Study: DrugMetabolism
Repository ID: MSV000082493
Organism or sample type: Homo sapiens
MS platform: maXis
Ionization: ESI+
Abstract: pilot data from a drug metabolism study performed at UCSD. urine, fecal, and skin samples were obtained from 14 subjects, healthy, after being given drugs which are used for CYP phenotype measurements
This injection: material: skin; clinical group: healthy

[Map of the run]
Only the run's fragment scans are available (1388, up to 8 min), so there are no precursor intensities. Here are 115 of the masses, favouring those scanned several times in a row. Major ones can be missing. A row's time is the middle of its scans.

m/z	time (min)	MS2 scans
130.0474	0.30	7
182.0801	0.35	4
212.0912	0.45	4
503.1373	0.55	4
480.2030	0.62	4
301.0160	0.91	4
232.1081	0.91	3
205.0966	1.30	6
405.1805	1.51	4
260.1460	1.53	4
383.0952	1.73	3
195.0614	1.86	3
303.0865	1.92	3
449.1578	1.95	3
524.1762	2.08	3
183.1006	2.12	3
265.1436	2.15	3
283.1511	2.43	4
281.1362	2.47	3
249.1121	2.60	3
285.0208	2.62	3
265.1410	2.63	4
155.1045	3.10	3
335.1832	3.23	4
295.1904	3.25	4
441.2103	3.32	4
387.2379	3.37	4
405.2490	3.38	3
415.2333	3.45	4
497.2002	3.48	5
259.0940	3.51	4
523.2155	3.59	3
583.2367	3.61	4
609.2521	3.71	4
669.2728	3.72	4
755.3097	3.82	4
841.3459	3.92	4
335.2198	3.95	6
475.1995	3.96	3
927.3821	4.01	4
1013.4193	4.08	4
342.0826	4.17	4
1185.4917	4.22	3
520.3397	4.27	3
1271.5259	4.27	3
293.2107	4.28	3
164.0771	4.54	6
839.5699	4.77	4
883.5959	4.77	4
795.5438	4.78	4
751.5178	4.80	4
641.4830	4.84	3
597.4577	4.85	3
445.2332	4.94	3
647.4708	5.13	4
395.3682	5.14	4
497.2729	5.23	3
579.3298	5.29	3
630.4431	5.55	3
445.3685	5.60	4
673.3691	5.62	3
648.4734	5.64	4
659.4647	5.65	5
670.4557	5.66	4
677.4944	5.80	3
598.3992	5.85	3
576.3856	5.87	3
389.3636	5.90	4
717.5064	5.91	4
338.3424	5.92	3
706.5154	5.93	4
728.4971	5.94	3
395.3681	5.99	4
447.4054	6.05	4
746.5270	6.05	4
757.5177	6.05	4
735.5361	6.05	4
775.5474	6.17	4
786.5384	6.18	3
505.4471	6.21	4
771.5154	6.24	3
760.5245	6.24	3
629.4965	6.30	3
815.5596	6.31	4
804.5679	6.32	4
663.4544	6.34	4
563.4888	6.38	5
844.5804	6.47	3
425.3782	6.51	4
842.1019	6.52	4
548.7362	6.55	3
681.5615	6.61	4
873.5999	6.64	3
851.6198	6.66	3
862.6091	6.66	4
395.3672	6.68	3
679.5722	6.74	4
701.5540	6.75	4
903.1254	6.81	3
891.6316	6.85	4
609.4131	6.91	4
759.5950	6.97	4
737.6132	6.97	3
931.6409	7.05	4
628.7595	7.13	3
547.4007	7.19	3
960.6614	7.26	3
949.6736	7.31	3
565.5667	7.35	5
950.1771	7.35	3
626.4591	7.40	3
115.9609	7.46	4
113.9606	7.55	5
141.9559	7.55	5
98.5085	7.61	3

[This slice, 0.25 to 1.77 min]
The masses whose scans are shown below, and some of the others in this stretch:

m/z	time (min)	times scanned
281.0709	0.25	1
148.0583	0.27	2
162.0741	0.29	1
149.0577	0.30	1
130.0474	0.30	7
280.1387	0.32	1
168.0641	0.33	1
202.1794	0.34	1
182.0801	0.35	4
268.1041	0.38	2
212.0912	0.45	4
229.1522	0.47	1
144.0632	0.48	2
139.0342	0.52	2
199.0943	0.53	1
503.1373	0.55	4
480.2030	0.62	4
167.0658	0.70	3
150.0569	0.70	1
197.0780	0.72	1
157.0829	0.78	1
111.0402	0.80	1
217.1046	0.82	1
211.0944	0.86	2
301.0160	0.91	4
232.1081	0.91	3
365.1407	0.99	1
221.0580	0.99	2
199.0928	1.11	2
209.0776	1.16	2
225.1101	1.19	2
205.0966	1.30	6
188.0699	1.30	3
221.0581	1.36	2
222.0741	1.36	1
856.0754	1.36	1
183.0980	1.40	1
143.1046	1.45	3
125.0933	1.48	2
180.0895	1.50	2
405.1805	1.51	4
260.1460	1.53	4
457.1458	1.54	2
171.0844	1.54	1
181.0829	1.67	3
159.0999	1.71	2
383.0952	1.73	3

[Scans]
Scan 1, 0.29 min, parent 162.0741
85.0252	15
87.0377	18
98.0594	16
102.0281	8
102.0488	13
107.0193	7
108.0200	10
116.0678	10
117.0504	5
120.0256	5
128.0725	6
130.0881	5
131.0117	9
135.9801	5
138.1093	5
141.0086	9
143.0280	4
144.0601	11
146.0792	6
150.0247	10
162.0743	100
Tentative composition C6H12NO4+. This scan alone may not settle the call.

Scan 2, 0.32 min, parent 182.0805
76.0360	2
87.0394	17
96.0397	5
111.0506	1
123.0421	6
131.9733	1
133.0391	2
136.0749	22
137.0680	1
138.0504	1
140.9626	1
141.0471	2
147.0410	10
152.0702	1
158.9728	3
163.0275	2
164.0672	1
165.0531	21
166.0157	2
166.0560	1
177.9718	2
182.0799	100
C9H12NO3+; most likely C9H11NO3 as [M+H]+. No structure assigned.
Peak formulas, by exact mass: 123.0421 C7H7O2+ | 136.0749 C8H10NO+ | 152.0702 C8H10NO2+ | 165.0531 C9H9O3+ | 182.0799 C9H12NO3+ precursor
Possible structures for C9H11NO3 [M+H]+ (probability): Tyrosine, NC(Cc1ccc(O)cc1)C(=O)O (35%) | other (65%)

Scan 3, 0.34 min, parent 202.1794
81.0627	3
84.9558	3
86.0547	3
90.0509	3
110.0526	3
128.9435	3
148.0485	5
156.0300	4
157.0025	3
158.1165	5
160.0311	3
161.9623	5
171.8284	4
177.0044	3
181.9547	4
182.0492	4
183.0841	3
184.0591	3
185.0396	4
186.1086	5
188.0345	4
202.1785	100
Tentative composition C11H24NO2+. This scan alone may not settle the call.

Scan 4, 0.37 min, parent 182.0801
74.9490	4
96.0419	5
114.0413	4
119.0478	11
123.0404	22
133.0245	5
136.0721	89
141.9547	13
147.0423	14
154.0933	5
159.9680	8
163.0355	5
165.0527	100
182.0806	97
[M+H]+ of Tyrosine (C9H11NO3); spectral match. NC(Cc1ccc(O)cc1)C(=O)O.
Peak formulas, by exact mass: 119.0478 C8H7O+ | 147.0423 C9H7O2+ | 165.0527 C9H9O3+ | 182.0806 C9H12NO3+ precursor

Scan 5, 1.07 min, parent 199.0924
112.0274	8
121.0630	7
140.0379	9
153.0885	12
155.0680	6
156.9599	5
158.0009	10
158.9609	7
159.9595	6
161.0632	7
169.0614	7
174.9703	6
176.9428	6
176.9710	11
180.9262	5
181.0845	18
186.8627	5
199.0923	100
Tentative composition C8H16NaO4+. Another ion of the same compound would help confirm this.

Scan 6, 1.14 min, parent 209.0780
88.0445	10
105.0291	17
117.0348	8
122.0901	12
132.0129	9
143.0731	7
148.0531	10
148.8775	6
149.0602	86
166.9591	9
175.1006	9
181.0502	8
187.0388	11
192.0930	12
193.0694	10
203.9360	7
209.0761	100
Tentative composition C9H14NaO4+. This scan alone may not settle the call.
Peak formulas, by exact mass: 105.0291 C5H6NaO+ | 149.0602 C9H9O2+ | 209.0761 C9H14NaO4+ precursor

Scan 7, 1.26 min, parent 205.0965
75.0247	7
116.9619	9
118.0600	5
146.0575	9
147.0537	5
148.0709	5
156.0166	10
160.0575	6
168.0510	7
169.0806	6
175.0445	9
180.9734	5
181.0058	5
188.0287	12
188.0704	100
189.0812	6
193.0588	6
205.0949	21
C11H13N2O2+; most likely C11H12N2O2 as [M+H]+. No structure assigned.
Peak formulas, by exact mass: 147.0537 C8H7N2O+ | 188.0704 C11H10NO2+ | 205.0949 C11H13N2O2+ precursor
Possible structures for C11H12N2O2 [M+H]+ (probability): 2-(1H-indol-3-ylmethylamino)acetic acid, O=C(O)CNCc1c[nH]c2ccccc12 (36%) | other (64%)

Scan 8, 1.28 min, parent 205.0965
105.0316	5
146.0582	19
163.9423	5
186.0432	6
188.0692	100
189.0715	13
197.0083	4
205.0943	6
Likely Tryptophan, NC(Cc1c[nH]c2ccccc12)C(=O)O (C11H12N2O2, [M+H]+). This scan alone may not settle the call.
Peak formulas, by exact mass: 105.0316 C7H5O+ | 146.0582 C9H8NO+ | 188.0692 C11H10NO2+ | 205.0943 C11H13N2O2+ precursor
Possible structures for C11H12N2O2 [M+H]+ (probability): Tryptophan, NC(Cc1c[nH]c2ccccc12)C(=O)O (72%) | other (28%)

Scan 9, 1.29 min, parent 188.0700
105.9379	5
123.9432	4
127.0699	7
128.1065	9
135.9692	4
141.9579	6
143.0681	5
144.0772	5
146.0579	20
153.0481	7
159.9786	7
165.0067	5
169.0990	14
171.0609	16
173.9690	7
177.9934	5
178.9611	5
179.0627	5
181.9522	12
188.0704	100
Elutes with scan 8, and together they fit one molecule, C11H12N2O2, as [M+H]+ there and [M+H-NH3]+ here. The ion is then C11H10NO2+.

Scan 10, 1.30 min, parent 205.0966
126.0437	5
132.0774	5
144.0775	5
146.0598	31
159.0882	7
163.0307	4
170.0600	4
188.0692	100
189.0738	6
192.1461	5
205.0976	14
Level 2: Tryptophan | C11H12N2O2 | [M+H]+ | NC(Cc1c[nH]c2ccccc12)C(=O)O Alternative with the same formula: O=C(O)CNCc1c[nH]c2ccccc12.
Peak formulas, by exact mass: 146.0598 C9H8NO+ | 170.0600 C11H8NO+ | 188.0692 C11H10NO2+ | 205.0976 C11H13N2O2+ precursor

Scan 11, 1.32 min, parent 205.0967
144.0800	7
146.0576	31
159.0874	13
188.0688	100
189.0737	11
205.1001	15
Likely Tryptophan, NC(Cc1c[nH]c2ccccc12)C(=O)O (C11H12N2O2, [M+H]+). This scan alone may not settle the call.
Peak formulas, by exact mass: 144.0800 C10H10N+ | 188.0688 C11H10NO2+
Possible structures for C11H12N2O2 [M+H]+ (probability): Tryptophan, NC(Cc1c[nH]c2ccccc12)C(=O)O (72%) | other (28%)

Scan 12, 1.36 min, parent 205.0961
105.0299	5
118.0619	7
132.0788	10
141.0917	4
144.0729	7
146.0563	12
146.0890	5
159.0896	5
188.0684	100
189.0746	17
Likely Tryptophan, NC(Cc1c[nH]c2ccccc12)C(=O)O (C11H12N2O2, [M+H]+). Class: Indoles and derivatives. This scan alone may not settle the call.
Peak formulas, by exact mass: 132.0788 C9H10N+ (*Cc1c[nH]c2ccccc12) | 159.0896 C10H11N2+ tryptophan immonium | 188.0684 C11H10NO2+
Possible structures for C11H12N2O2 [M+H]+ (probability): Tryptophan, NC(Cc1c[nH]c2ccccc12)C(=O)O (72%) | other (28%)

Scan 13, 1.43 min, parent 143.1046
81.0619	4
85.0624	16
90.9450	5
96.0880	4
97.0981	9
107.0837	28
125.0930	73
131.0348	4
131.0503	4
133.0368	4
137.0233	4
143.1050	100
Tentative composition C6H16NaO2+. Another ion of the same compound would help confirm this.
Peak formulas, by exact mass: 125.0930 C6H14NaO+ | 143.1050 C6H16NaO2+ precursor

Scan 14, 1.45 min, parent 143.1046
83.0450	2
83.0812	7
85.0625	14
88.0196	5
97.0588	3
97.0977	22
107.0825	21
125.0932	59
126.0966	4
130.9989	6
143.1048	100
Tentative composition C6H16NaO2+. Another ion of the same compound would help confirm this.
Peak formulas, by exact mass: 83.0450 C3H8NaO+ | 125.0932 C6H14NaO+ | 143.1048 C6H16NaO2+ precursor

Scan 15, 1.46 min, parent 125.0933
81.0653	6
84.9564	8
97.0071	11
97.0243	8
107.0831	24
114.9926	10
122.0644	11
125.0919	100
Tentative composition C6H14NaO+. This scan alone may not settle the call.

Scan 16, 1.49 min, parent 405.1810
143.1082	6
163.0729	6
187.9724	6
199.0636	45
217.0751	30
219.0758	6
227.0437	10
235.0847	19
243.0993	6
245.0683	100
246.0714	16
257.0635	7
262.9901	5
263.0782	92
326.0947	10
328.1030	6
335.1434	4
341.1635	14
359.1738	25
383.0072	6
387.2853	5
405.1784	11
Tentative composition C24H25N2O4+. This scan alone may not settle the call.
Peak formulas, by exact mass: 163.0729 C10H11O2+ | 217.0751 C15H9N2+ | 219.0758 C11H11N2O3+ | 227.0437 C12H7N2O3+ | 235.0847 C15H11N2O+ | 243.0993 C15H15O3+ | 245.0683 C16H9N2O+ | 263.0782 C16H11N2O2+ | 341.1635 C23H21N2O+ | 359.1738 C23H23N2O2+ | 405.1784 C24H25N2O4+ precursor

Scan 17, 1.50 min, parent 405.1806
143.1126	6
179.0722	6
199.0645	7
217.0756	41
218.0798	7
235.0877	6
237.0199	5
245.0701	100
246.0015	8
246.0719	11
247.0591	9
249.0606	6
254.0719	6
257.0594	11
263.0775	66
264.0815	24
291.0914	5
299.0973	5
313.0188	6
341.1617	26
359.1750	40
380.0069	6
Tentative composition C24H25N2O4+. This scan alone may not settle the call.
Peak formulas, by exact mass: 217.0756 C15H9N2+ | 235.0877 C15H11N2O+ | 245.0701 C16H9N2O+ | 263.0775 C16H11N2O2+ | 291.0914 C21H11N2+ | 341.1617 C23H21N2O+ | 359.1750 C23H23N2O2+

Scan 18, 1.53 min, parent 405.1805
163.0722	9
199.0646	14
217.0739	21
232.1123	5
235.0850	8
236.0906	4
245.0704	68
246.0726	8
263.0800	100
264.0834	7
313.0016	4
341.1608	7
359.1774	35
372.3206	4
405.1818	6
Tentative composition C24H25N2O4+. This scan alone may not settle the call.
Peak formulas, by exact mass: 163.0722 C5H11N2O4+ | 217.0739 C15H9N2+ | 232.1123 C17H14N+ | 235.0850 C15H11N2O+ | 236.0906 C12H14NO4+ | 245.0704 C16H9N2O+ | 263.0800 C16H11N2O2+ | 359.1774 C23H23N2O2+ | 405.1818 C24H25N2O4+ precursor

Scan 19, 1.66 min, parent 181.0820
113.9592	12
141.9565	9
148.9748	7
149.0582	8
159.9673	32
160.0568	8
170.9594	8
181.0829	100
Likely inorganic or metal-containing ion. This scan alone may not settle the call.

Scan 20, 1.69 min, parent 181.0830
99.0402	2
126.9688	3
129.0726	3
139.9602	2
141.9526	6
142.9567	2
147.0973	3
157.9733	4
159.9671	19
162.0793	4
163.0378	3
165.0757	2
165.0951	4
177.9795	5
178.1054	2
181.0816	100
Likely inorganic or metal-containing ion. This scan alone may not settle the call.

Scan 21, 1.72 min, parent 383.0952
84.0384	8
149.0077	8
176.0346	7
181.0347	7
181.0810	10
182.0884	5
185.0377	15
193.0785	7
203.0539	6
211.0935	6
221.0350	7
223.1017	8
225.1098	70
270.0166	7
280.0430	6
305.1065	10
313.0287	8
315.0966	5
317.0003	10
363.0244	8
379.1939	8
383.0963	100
Tentative composition C15H20NaO10+. This scan alone may not settle the call.

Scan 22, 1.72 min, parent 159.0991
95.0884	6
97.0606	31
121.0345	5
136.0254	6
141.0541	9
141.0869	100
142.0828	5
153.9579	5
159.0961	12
Tentative composition C6H16NaO3+. Another ion of the same compound would help confirm this.
Peak formulas, by exact mass: 97.0606 C4H10NaO+ | 141.0869 C6H14NaO2+

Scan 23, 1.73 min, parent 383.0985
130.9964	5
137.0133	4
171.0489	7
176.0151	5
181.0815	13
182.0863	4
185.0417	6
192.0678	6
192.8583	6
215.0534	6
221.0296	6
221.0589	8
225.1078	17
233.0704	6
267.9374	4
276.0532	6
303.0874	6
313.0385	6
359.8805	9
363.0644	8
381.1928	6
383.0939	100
Tentative composition C15H20NaO10+. This scan alone may not settle the call.

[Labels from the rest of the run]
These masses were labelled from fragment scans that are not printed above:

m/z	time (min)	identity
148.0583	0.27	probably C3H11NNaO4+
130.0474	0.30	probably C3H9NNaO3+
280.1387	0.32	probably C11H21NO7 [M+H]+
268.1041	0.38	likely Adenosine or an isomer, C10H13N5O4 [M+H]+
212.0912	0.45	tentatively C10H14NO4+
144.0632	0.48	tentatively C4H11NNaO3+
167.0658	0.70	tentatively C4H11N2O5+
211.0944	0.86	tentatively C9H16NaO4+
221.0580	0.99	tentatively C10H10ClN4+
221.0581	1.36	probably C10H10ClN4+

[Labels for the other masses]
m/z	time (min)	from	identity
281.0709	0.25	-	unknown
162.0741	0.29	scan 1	tentatively C6H12NO4+
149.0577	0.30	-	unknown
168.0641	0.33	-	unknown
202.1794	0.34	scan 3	tentatively C11H24NO2+
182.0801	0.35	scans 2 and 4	putatively Tyrosine, C9H11NO3 [M+H]+
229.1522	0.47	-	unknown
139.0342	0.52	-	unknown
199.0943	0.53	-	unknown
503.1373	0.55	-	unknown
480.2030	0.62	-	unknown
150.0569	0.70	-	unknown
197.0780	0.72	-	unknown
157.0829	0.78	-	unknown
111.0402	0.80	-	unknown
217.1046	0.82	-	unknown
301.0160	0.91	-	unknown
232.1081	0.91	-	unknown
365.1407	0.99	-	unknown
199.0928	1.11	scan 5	tentatively C8H16NaO4+
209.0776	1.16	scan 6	tentatively C9H14NaO4+
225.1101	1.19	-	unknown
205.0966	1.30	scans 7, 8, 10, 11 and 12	likely Tryptophan, C11H12N2O2 [M+H]+
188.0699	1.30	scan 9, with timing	probably [M+H-NH3]+ of the molecule that gives 205.0966 (likely Tryptophan)
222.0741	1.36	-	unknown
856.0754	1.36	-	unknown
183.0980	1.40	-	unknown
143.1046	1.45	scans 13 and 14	tentatively C6H16NaO2+
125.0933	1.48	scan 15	tentatively C6H14NaO+
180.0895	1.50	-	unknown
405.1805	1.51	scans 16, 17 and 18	tentatively C24H25N2O4+
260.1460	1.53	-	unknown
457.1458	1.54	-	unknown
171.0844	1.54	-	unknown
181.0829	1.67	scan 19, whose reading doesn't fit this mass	unknown
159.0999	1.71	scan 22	tentatively C6H16NaO3+
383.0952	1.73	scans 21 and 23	tentatively C15H20NaO10+

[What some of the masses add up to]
- At 1.30 min, 2 masses probably come from one molecule, likely Tryptophan (C11H12N2O2): 205.0966 [M+H]+ and 188.0699 [M+H-NH3]+.